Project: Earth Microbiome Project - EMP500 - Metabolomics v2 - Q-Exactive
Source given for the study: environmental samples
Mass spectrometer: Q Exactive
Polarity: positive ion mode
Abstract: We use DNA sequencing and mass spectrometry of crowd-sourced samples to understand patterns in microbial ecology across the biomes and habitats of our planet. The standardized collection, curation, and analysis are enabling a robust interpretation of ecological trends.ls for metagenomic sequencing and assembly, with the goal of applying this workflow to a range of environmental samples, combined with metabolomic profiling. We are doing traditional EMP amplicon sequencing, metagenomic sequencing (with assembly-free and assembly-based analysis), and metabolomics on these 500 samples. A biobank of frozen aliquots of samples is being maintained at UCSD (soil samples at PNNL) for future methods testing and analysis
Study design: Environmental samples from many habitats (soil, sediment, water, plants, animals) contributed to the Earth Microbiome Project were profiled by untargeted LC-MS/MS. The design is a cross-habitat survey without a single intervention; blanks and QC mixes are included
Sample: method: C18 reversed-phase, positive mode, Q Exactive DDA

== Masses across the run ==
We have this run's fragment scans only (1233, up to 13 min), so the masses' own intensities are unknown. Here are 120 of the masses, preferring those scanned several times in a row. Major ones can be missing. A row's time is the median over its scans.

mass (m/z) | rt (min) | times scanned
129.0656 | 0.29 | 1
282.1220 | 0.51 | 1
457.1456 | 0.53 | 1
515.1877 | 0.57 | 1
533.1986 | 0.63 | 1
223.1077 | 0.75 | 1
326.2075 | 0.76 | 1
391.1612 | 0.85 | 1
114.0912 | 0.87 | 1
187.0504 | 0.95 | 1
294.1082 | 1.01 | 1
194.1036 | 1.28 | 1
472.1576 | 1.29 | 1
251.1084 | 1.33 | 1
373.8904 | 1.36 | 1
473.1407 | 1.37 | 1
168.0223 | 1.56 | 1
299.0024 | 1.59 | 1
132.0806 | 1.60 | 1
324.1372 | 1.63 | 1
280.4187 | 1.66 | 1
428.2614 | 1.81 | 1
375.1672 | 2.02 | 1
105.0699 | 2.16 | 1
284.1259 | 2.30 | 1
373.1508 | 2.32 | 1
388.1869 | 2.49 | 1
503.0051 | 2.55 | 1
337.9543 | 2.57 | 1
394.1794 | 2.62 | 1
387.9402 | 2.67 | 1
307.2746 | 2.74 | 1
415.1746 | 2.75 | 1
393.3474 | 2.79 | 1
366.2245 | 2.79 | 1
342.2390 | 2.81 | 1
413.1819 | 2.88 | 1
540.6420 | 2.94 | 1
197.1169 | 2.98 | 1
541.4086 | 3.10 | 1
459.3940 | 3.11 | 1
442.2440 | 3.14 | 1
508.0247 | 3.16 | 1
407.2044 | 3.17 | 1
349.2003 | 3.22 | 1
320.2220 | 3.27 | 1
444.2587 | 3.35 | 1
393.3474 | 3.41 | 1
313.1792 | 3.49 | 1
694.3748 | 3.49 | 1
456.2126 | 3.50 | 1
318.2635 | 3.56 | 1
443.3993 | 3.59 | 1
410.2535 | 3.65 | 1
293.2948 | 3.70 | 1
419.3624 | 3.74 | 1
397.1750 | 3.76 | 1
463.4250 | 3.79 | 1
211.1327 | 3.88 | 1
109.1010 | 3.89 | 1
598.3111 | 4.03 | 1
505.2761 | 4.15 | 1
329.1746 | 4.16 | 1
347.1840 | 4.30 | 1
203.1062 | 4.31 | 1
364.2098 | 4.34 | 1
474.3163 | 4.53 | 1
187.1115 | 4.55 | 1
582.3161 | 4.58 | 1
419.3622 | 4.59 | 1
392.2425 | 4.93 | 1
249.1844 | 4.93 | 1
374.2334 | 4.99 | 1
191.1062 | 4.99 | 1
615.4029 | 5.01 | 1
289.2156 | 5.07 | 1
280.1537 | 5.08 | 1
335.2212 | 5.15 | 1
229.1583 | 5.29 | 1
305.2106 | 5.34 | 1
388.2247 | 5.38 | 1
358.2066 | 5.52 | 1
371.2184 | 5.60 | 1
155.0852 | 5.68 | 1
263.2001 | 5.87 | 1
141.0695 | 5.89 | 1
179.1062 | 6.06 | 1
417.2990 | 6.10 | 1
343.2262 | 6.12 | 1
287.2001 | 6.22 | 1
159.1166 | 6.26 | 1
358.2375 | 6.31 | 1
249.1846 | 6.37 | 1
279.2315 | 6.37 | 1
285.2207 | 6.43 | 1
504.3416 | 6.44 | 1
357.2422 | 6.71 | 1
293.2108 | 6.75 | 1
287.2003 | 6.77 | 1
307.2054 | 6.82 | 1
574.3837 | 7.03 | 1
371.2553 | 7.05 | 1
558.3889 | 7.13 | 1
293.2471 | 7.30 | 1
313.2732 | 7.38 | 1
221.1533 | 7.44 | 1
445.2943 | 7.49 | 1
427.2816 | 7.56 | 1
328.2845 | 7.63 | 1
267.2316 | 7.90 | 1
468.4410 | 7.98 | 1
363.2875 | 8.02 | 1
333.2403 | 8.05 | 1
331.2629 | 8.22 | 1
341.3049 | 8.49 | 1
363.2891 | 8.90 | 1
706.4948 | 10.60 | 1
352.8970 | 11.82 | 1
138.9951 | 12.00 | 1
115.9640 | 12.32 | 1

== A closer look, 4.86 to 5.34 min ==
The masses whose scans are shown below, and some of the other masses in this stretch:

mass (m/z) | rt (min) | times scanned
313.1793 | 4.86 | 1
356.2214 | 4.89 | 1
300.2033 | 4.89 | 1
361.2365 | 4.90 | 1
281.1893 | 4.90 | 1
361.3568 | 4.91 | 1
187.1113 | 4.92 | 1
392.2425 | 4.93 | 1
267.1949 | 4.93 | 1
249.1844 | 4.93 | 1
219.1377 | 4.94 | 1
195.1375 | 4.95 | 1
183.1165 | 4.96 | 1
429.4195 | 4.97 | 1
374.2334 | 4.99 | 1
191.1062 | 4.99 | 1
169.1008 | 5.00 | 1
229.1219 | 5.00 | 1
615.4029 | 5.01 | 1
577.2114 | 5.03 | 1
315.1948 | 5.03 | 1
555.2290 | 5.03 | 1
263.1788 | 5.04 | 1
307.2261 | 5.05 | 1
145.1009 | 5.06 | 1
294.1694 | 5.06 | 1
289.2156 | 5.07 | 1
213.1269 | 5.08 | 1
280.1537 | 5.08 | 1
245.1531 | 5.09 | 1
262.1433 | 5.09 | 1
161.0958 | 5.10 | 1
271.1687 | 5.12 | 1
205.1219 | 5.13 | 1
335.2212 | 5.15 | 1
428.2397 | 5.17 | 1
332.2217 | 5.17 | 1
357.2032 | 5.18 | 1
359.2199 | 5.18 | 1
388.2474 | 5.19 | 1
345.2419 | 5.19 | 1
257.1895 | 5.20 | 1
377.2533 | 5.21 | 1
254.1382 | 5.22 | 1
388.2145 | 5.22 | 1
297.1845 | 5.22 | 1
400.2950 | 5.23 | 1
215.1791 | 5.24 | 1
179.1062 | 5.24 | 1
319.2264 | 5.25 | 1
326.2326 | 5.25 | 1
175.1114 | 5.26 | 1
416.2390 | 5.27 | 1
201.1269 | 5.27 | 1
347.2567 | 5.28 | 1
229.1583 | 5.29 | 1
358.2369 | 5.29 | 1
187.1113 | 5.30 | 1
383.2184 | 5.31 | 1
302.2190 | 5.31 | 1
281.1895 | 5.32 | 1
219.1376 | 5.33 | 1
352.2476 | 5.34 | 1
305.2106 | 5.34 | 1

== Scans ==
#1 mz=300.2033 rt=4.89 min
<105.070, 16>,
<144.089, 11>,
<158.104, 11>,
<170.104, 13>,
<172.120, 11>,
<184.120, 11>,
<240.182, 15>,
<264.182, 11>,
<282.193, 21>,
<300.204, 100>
Composition C20H27O2+; not identified further. The selected precursor is its M+1 isotope peak.

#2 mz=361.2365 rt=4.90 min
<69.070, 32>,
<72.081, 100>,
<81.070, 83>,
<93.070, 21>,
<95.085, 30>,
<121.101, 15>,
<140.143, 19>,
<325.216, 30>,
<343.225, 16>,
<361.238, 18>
Neutral losses: H2O to 343.225, 2 H2O to 325.216. Fragments with one fitting formula: 140.143 C9H18N+, 121.101 C9H13+, 95.085 C7H11+, 93.070 C7H9+, 81.070 C6H9+, 72.081 C4H10N+, 69.070 C5H9+.

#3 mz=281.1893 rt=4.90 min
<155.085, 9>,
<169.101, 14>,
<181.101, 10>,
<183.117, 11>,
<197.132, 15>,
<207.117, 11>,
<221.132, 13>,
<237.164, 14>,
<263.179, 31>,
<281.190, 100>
Composition C20H25O+; not identified further.
Annotated peaks:
155.085: C12H11+
169.101: C13H13+
181.101: C14H13+
183.117: C14H15+
197.132: C15H17+
207.117: C16H15+
221.132: C17H17+
237.164: C18H21+
263.179: C20H23+
281.190: precursor

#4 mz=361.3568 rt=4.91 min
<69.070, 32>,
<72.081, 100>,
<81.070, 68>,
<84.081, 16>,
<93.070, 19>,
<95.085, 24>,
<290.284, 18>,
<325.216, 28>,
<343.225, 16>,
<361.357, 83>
Best ion formula, uncertain: C24H45N2+.
Annotated peaks:
69.070: C5H9+
72.081: C4H10N+
81.070: C6H9+
84.081: C5H10N+
93.070: C7H9+
95.085: C7H11+
290.284: C20H36N+
361.357: precursor

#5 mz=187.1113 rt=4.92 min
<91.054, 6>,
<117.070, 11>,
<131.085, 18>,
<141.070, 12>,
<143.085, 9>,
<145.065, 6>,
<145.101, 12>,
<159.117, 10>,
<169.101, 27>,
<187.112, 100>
Composition C13H15O+; not identified further.
Annotated peaks:
91.054: C7H7+
117.070: C9H9+
141.070: C11H9+
143.085: C11H11+
145.065: C10H9O+
145.101: C11H13+
159.117: C12H15+
169.101: C13H13+
187.112: precursor

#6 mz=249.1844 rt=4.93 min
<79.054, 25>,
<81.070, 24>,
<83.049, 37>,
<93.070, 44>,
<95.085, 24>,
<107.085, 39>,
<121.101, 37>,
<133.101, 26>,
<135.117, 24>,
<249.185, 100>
Level 3: related to FA 18:4, with -C2H4 (-28.0313 Da). That gives C16H24O2 ([M+H]+). Reads as C2H4 fewer (chain two carbons shorter). The scaffold is a hypothesis.
Annotated peaks:
79.054: C6H7+
81.070: C6H9+
83.049: C5H7O+
93.070: C7H9+
95.085: C7H11+
107.085: C8H11+
121.101: C9H13+
133.101: C10H13+
135.117: C10H15+
249.185: precursor

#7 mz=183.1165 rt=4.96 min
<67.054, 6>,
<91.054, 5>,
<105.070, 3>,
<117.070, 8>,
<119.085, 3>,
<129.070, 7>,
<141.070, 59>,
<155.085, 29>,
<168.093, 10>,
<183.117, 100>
Composition C14H15+; not identified further.
Annotated peaks:
67.054: C5H7+
91.054: C7H7+
105.070: C8H9+
117.070: C9H9+
119.085: C9H11+
129.070: C10H9+
141.070: C11H9+
155.085: C12H11+
168.093: C13H12+•
183.117: precursor

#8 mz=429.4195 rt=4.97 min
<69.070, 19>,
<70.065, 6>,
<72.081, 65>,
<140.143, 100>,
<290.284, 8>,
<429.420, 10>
Ion C29H53N2+, likely [M+H]+ of C29H52N2; structure open.
Chance of each structure for C29H52N2 [M+H]+:
0.56 CC(C)=CCNCCCCN(CC=C(C)C)CC1C(C)=CCC2C(C)(C)CCCC12C
0.44 other
Annotated peaks:
69.070: C5H9+
70.065: C4H8N+
72.081: C4H10N+
140.143: C9H18N+
290.284: C20H36N+
429.420: precursor

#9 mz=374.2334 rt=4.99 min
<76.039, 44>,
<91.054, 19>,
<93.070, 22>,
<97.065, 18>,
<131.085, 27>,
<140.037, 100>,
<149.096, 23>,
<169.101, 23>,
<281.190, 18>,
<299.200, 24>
Composition C22H32NO4+; not identified further. Class: Carboxylic acids and derivatives.
Annotated peaks:
76.039: C2H6NO2+
91.054: C7H7+
93.070: C7H9+
97.065: C6H9O+
149.096: C10H13O+
169.101: C13H13+
281.190: C20H25O+
299.200: C20H27O2+

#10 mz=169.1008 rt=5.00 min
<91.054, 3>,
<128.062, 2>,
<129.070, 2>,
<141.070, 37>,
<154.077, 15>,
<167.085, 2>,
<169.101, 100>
Composition C13H13+; not identified further.
Annotated peaks:
91.054: C7H7+
129.070: C10H9+
141.070: C11H9+
154.077: C12H10+•
169.101: precursor

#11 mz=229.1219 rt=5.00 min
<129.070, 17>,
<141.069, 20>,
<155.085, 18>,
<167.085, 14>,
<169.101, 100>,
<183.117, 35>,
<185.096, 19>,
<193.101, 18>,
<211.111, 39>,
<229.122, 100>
Composition C15H17O2+; not identified further.
Annotated peaks:
129.070: C10H9+
141.069: C11H9+
155.085: C12H11+
167.085: C13H11+
169.101: C13H13+
183.117: C14H15+
185.096: C13H13O+
193.101: C15H13+
211.111: C15H15O+
229.122: precursor

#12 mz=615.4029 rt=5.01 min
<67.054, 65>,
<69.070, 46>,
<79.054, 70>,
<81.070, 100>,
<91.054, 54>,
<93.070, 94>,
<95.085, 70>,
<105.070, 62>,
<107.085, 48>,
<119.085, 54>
Fragments with one fitting formula: 119.085 C9H11+, 107.085 C8H11+, 105.070 C8H9+, 95.085 C7H11+, 93.070 C7H9+, 91.054 C7H7+, 81.070 C6H9+, 79.054 C6H7+, 69.070 C5H9+, 67.054 C5H7+. Often a marker: 91.054 (benzyl or tropylium); isomers are possible. Ranked ion formulas (unconfirmed): C32H59N2O7S+ 0.08.

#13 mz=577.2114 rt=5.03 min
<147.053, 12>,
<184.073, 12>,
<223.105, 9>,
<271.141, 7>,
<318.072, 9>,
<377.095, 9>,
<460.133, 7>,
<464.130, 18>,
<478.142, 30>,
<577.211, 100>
Not annotated.

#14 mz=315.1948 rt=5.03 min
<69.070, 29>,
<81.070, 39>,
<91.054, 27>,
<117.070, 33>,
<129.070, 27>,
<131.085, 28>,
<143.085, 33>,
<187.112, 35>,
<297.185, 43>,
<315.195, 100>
Composition C20H27O3+; not identified further.
Annotated peaks:
69.070: C5H9+
81.070: C6H9+
91.054: C7H7+
117.070: C9H9+
129.070: C10H9+
143.085: C11H11+
187.112: C13H15O+
297.185: C20H25O2+
315.195: precursor

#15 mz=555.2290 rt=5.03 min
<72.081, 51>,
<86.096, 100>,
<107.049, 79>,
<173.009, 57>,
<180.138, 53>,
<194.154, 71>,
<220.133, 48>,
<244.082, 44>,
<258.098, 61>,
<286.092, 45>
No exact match. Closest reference: Romidepsin, CCC1=NC(=O)C2CSSCCC=CC(CC(=O)NC(C(C)C)C(=O)N2)OC(=O)C(C(C)C)NC1=O ([M+H]+ 541.2149), shifted by +14.0157 (+CH2). That gives C25H38N4O6S2 ([M+H]+). The scaffold is a hypothesis.
Annotated peaks:
72.081: C4H10N+
86.096: C5H12N+
107.049: C7H7O+
180.138: C11H18NO+
194.154: C12H20NO+
220.133: C13H18NO2+
258.098: C12H20NOS2+
286.092: C13H20NO2S2+

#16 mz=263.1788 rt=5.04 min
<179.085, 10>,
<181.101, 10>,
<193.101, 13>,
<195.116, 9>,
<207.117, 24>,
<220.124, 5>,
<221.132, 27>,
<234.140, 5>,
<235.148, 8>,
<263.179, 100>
Best ion formula, uncertain: C20H23+.
Annotated peaks:
179.085: C14H11+
181.101: C14H13+
193.101: C15H13+
195.116: C15H15+
207.117: C16H15+
220.124: C17H16+•
221.132: C17H17+
234.140: C18H18+•
235.148: C18H19+
263.179: precursor

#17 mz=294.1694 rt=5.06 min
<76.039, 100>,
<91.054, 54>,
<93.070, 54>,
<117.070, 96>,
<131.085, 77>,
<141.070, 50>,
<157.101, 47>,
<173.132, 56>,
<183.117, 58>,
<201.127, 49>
Composition C16H24NO4+; not identified further. Class: Carboxylic acids and derivatives.
Annotated peaks:
76.039: C2H6NO2+
91.054: C7H7+
93.070: C7H9+
117.070: C9H9+
141.070: C11H9+
157.101: C12H13+
173.132: C13H17+
183.117: C14H15+
201.127: C14H17O+

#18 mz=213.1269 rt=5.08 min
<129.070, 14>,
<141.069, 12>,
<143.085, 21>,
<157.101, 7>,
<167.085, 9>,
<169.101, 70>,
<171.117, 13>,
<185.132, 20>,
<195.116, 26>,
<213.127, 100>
Composition C15H17O+; not identified further.
Annotated peaks:
129.070: C10H9+
141.069: C11H9+
143.085: C11H11+
157.101: C12H13+
167.085: C13H11+
169.101: C13H13+
171.117: C13H15+
185.132: C14H17+
195.116: C15H15+
213.127: precursor

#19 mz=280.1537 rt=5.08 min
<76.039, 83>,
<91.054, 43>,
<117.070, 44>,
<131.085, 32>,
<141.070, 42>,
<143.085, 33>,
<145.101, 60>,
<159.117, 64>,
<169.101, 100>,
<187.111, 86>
Composition C15H22NO4+; not identified further. Class: Carboxylic acids and derivatives.
Annotated peaks:
76.039: C2H6NO2+
91.054: C7H7+
117.070: C9H9+
141.070: C11H9+
143.085: C11H11+
145.101: C11H13+
159.117: C12H15+
169.101: C13H13+
187.111: C13H15O+

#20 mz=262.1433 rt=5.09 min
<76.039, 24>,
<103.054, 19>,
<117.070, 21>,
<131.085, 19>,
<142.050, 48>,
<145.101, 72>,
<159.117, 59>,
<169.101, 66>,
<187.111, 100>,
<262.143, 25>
Composition C15H20NO3+; not identified further. Class: Carboxylic acids and derivatives.
Annotated peaks:
76.039: C2H6NO2+
103.054: C8H7+
117.070: C9H9+
142.050: C6H8NO3+
145.101: C11H13+
159.117: C12H15+
169.101: C13H13+
187.111: C13H15O+
262.143: precursor

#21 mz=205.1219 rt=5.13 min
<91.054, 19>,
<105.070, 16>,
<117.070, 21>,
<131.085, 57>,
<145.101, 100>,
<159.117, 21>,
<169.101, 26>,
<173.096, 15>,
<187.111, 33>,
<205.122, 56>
Composition C13H17O2+; not identified further.
Annotated peaks:
91.054: C7H7+
105.070: C8H9+
117.070: C9H9+
145.101: C11H13+
159.117: C12H15+
169.101: C13H13+
173.096: C12H13O+
187.111: C13H15O+
205.122: precursor

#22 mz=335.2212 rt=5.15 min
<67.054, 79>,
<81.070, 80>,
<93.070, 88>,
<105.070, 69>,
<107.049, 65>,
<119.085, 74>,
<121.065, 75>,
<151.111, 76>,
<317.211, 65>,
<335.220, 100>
Composition C20H31O4+; not identified further.
Chance of each structure for C20H32O5 [M+H-H2O]+:
0.12 Thromboxane A2, CCCCCC(O)C=CC1OC2CC(O2)C1CC=CCCCC(=O)O
0.03 PGI2, CCCCCC(O)C=CC1C(O)CC2OC(=CCCCC(=O)O)CC21
0.85 other
Annotated peaks:
67.054: C5H7+
81.070: C6H9+
93.070: C7H9+
105.070: C8H9+
107.049: C7H7O+
119.085: C9H11+
121.065: C8H9O+
151.111: C10H15O+
317.211: C20H29O3+
335.220: precursor

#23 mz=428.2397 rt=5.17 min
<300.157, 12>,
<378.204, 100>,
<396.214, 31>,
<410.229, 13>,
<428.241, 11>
Best ion formula, uncertain: C23H35NNaO5+.
Annotated peaks:
300.157: C16H23NNaO3+
396.214: C22H31NNaO4+
410.229: C23H33NNaO4+
428.241: precursor

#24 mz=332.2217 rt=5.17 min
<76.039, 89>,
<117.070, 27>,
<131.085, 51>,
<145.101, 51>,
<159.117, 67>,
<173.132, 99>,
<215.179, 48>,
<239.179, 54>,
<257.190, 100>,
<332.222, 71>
Composition C20H30NO3+; not identified further. Class: Carboxylic acids and derivatives.
Annotated peaks:
76.039: C2H6NO2+
117.070: C9H9+
145.101: C11H13+
159.117: C12H15+
173.132: C13H17+
215.179: C16H23+
239.179: C18H23+
257.190: C18H25O+
332.222: precursor

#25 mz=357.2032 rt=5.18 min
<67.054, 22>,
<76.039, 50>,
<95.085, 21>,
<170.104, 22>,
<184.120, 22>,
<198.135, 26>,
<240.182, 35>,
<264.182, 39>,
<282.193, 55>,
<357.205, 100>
Fragments with one fitting formula: 95.085 C7H11+, 76.039 C2H6NO2+, 67.054 C5H7+.

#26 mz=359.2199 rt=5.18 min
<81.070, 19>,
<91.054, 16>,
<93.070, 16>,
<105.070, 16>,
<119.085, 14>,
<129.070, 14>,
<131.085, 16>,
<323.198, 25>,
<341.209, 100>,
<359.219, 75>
Ion C22H31O4+, likely [M+H]+ of C22H30O4; structure open.
Chance of each structure for C22H30O4 [M+H]+:
0.19 Canrenoic acid, CC12CCC(=O)C=C1C=CC1C2CCC2(C)C1CCC2(O)CCC(=O)O
0.81 other
Annotated peaks:
81.070: C6H9+
91.054: C7H7+
93.070: C7H9+
105.070: C8H9+
119.085: C9H11+
129.070: C10H9+
359.219: precursor

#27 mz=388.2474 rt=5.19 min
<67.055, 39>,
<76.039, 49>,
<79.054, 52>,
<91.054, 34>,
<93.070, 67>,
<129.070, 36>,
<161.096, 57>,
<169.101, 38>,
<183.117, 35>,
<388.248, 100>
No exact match. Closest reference: FA 22:6 amide of glycine ([M+H]+ 386.2690), shifted by +1.9793 (+O -CH2). That gives C23H33NO4 ([M+H]+). Treat the relationship as a lead only.
Annotated peaks:
67.055: C5H7+
76.039: C2H6NO2+
79.054: C6H7+
91.054: C7H7+
93.070: C7H9+
129.070: C10H9+
161.096: C11H13O+
169.101: C13H13+
183.117: C14H15+
388.248: precursor

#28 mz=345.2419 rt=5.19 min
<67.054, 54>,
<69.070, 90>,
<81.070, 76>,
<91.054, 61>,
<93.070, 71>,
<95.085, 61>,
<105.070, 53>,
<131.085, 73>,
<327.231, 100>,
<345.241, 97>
Composition C22H33O3+; not identified further.
Chance of each structure for C22H34O4 [M+H-H2O]+:
0.07 16,16-dimethyl Prostaglandin A2, CCCCC(C)(C)C(O)C=CC1C=CC(=O)C1CC=CCCCC(=O)O
0.06 O=C(O)CCCCCCC1C(=O)C=CC1C=CC(O)CC1CCCCC1
0.04 CCCCCC(O)C=CC1C=CC(=O)C1CC=CCCCCCC(=O)O
0.83 other
Annotated peaks:
67.054: C5H7+
69.070: C5H9+
81.070: C6H9+
91.054: C7H7+
93.070: C7H9+
95.085: C7H11+
105.070: C8H9+
327.231: C22H31O2+
345.241: precursor

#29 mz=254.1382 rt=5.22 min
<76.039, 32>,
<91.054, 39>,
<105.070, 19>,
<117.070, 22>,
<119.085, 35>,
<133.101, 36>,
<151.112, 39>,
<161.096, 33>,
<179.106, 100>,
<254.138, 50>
Tentatively the lipid FA 11:3;O amide of glycine (C13H19NO4, [M+H]+).
Annotated peaks:
76.039: C2H6NO2+
91.054: C7H7+
105.070: C8H9+
117.070: C9H9+
119.085: C9H11+
133.101: C10H13+
151.112: C10H15O+
161.096: C11H13O+
179.106: C11H15O2+
254.138: precursor

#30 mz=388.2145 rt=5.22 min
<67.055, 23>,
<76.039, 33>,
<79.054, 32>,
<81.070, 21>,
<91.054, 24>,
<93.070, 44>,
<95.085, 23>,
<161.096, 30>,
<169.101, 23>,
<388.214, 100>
Ranked ion formulas (unconfirmed): C19H34NO5S+ 0.64. The first would be C19H33NO5S as [M+H]+. Under C19H34NO5S+: assigned product ions: 169.101 C13H13+, 161.096 C11H13O+, 95.085 C7H11+, 93.070 C7H9+, 91.054 C7H7+, 81.070 C6H9+, 79.054 C6H7+, 76.039 C2H6NO2+, 67.055 C5H7+.

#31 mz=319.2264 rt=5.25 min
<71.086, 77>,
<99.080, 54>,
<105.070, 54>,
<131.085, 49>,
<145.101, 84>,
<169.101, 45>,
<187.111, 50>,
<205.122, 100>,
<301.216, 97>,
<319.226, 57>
Composition C20H31O3+; not identified further.
Annotated peaks:
71.086: C5H11+
99.080: C6H11O+
105.070: C8H9+
145.101: C11H13+
169.101: C13H13+
187.111: C13H15O+
205.122: C13H17O2+
301.216: C20H29O2+
319.226: precursor

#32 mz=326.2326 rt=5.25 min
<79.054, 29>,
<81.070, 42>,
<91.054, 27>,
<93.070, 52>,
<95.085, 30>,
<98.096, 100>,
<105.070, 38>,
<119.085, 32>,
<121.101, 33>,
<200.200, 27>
Composition C18H32NO4+; not identified further.
Annotated peaks:
79.054: C6H7+
81.070: C6H9+
91.054: C7H7+
93.070: C7H9+
95.085: C7H11+
105.070: C8H9+
119.085: C9H11+
121.101: C9H13+
200.200: C12H26NO+

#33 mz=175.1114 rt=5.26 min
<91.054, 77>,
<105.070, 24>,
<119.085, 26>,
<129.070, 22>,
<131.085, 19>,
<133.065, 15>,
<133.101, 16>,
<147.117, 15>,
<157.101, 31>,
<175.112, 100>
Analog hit: Dihydrojasmonic Acid | CCCCCC1C(=O)CCC1CC(=O)O | [M+H-2H2O]+ | delta -2.0157 | -H2. Ion formula C12H15O+. The scaffold is a hypothesis.
Annotated peaks:
91.054: C7H7+
105.070: C8H9+
119.085: C9H11+
129.070: C10H9+
133.065: C9H9O+
133.101: C10H13+
147.117: C11H15+
157.101: C12H13+
175.112: precursor

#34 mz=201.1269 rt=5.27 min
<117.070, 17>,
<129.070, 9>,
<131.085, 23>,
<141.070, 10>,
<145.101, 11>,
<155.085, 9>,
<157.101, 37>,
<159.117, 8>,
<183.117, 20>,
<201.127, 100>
Composition C14H17O+; not identified further.
Annotated peaks:
117.070: C9H9+
129.070: C10H9+
141.070: C11H9+
145.101: C11H13+
155.085: C12H11+
157.101: C12H13+
159.117: C12H15+
183.117: C14H15+
201.127: precursor

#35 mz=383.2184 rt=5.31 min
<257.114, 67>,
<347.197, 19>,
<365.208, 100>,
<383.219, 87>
[M+Na]+ of C22H32O4; best candidate, uncertain: Iloprost, CC#CCC(C)C(O)C=CC1C(O)CC2CC(=CCCCC(=O)O)CC21.
Chance of each structure for C22H32O4 [M+Na]+:
0.65 Iloprost, CC#CCC(C)C(O)C=CC1C(O)CC2CC(=CCCCC(=O)O)CC21
0.11 O=C(O)CCCC=C1CC2CC(O)C(C#CC(O)C3CCCCC3)C2C1
0.04 CC#CCC(C)CC=C(O)C1C(O)CC2C=C(CCCCC(=O)O)CC21
0.04 O=C(O)CCCC=C1CC2C1CCC(O)C2C#CCC1(O)CCCCC1
0.16 other
Annotated peaks:
257.114: C14H18NaO3+
365.208: C22H30NaO3+
383.219: precursor

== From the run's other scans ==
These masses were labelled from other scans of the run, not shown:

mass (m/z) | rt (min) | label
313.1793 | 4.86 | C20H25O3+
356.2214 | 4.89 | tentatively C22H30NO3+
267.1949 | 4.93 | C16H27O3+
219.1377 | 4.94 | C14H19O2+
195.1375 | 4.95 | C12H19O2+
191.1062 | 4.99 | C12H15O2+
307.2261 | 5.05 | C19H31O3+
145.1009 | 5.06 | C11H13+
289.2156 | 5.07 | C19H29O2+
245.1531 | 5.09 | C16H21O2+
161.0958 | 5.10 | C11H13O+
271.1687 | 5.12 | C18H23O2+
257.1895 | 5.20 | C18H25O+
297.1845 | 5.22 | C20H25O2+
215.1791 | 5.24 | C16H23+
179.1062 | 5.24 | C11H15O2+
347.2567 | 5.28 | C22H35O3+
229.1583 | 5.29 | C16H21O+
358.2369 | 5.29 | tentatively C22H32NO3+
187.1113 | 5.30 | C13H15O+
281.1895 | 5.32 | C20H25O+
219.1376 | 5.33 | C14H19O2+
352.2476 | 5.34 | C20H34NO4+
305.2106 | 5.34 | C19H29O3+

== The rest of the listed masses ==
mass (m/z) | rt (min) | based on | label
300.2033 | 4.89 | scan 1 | perhaps an isotope peak of C20H27O2+
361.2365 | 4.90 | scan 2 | unknown
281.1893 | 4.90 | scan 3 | C20H25O+
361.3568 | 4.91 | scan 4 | tentatively C24H45N2+
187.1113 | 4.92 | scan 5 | C13H15O+
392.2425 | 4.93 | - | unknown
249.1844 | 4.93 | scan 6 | probably C16H24O2 [M+H]+
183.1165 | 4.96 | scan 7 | C14H15+
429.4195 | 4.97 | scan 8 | probably C29H52N2 [M+H]+
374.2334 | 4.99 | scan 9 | C22H32NO4+
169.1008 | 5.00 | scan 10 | C13H13+
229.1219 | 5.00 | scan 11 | C15H17O2+
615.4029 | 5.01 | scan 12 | unknown
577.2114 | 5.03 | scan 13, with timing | probably [M+Na]+ of the molecule that gives 555.2290 (C25H38N4O6S2)
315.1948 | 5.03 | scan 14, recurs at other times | C20H27O3+ (perhaps background, or a peak's tail)
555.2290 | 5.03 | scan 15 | probably C25H38N4O6S2 [M+H]+
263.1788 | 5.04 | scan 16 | tentatively C20H23+
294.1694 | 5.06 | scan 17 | C16H24NO4+
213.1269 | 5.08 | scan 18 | C15H17O+
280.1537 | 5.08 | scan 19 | C15H22NO4+
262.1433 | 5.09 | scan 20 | C15H20NO3+
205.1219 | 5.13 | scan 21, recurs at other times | C13H17O2+ (perhaps background, or a peak's tail)
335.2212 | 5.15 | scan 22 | C20H31O4+
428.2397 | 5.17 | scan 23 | tentatively C23H35NNaO5+
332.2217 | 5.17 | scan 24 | C20H30NO3+
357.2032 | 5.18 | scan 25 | unknown
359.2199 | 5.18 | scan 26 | probably C22H30O4 [M+H]+
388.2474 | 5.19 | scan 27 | probably C23H33NO4 [M+H]+
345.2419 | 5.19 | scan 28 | C22H33O3+
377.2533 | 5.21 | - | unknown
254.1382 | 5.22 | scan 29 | tentatively FA 11:3;O amide of glycine, C13H19NO4 [M+H]+
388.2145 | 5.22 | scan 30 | unknown
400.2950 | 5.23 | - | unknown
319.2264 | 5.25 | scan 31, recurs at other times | C20H31O3+ (perhaps background, or a peak's tail)
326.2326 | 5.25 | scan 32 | C18H32NO4+
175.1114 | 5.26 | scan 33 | C12H15O+
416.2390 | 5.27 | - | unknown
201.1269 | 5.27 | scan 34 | C14H17O+
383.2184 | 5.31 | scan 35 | tentatively Iloprost, C22H32O4 [M+Na]+
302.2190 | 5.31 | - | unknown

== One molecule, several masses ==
- At 5.03 min, 2 masses probably come from one molecule, C25H38N4O6S2: 555.2290 [M+H]+ and 577.2114 [M+Na]+.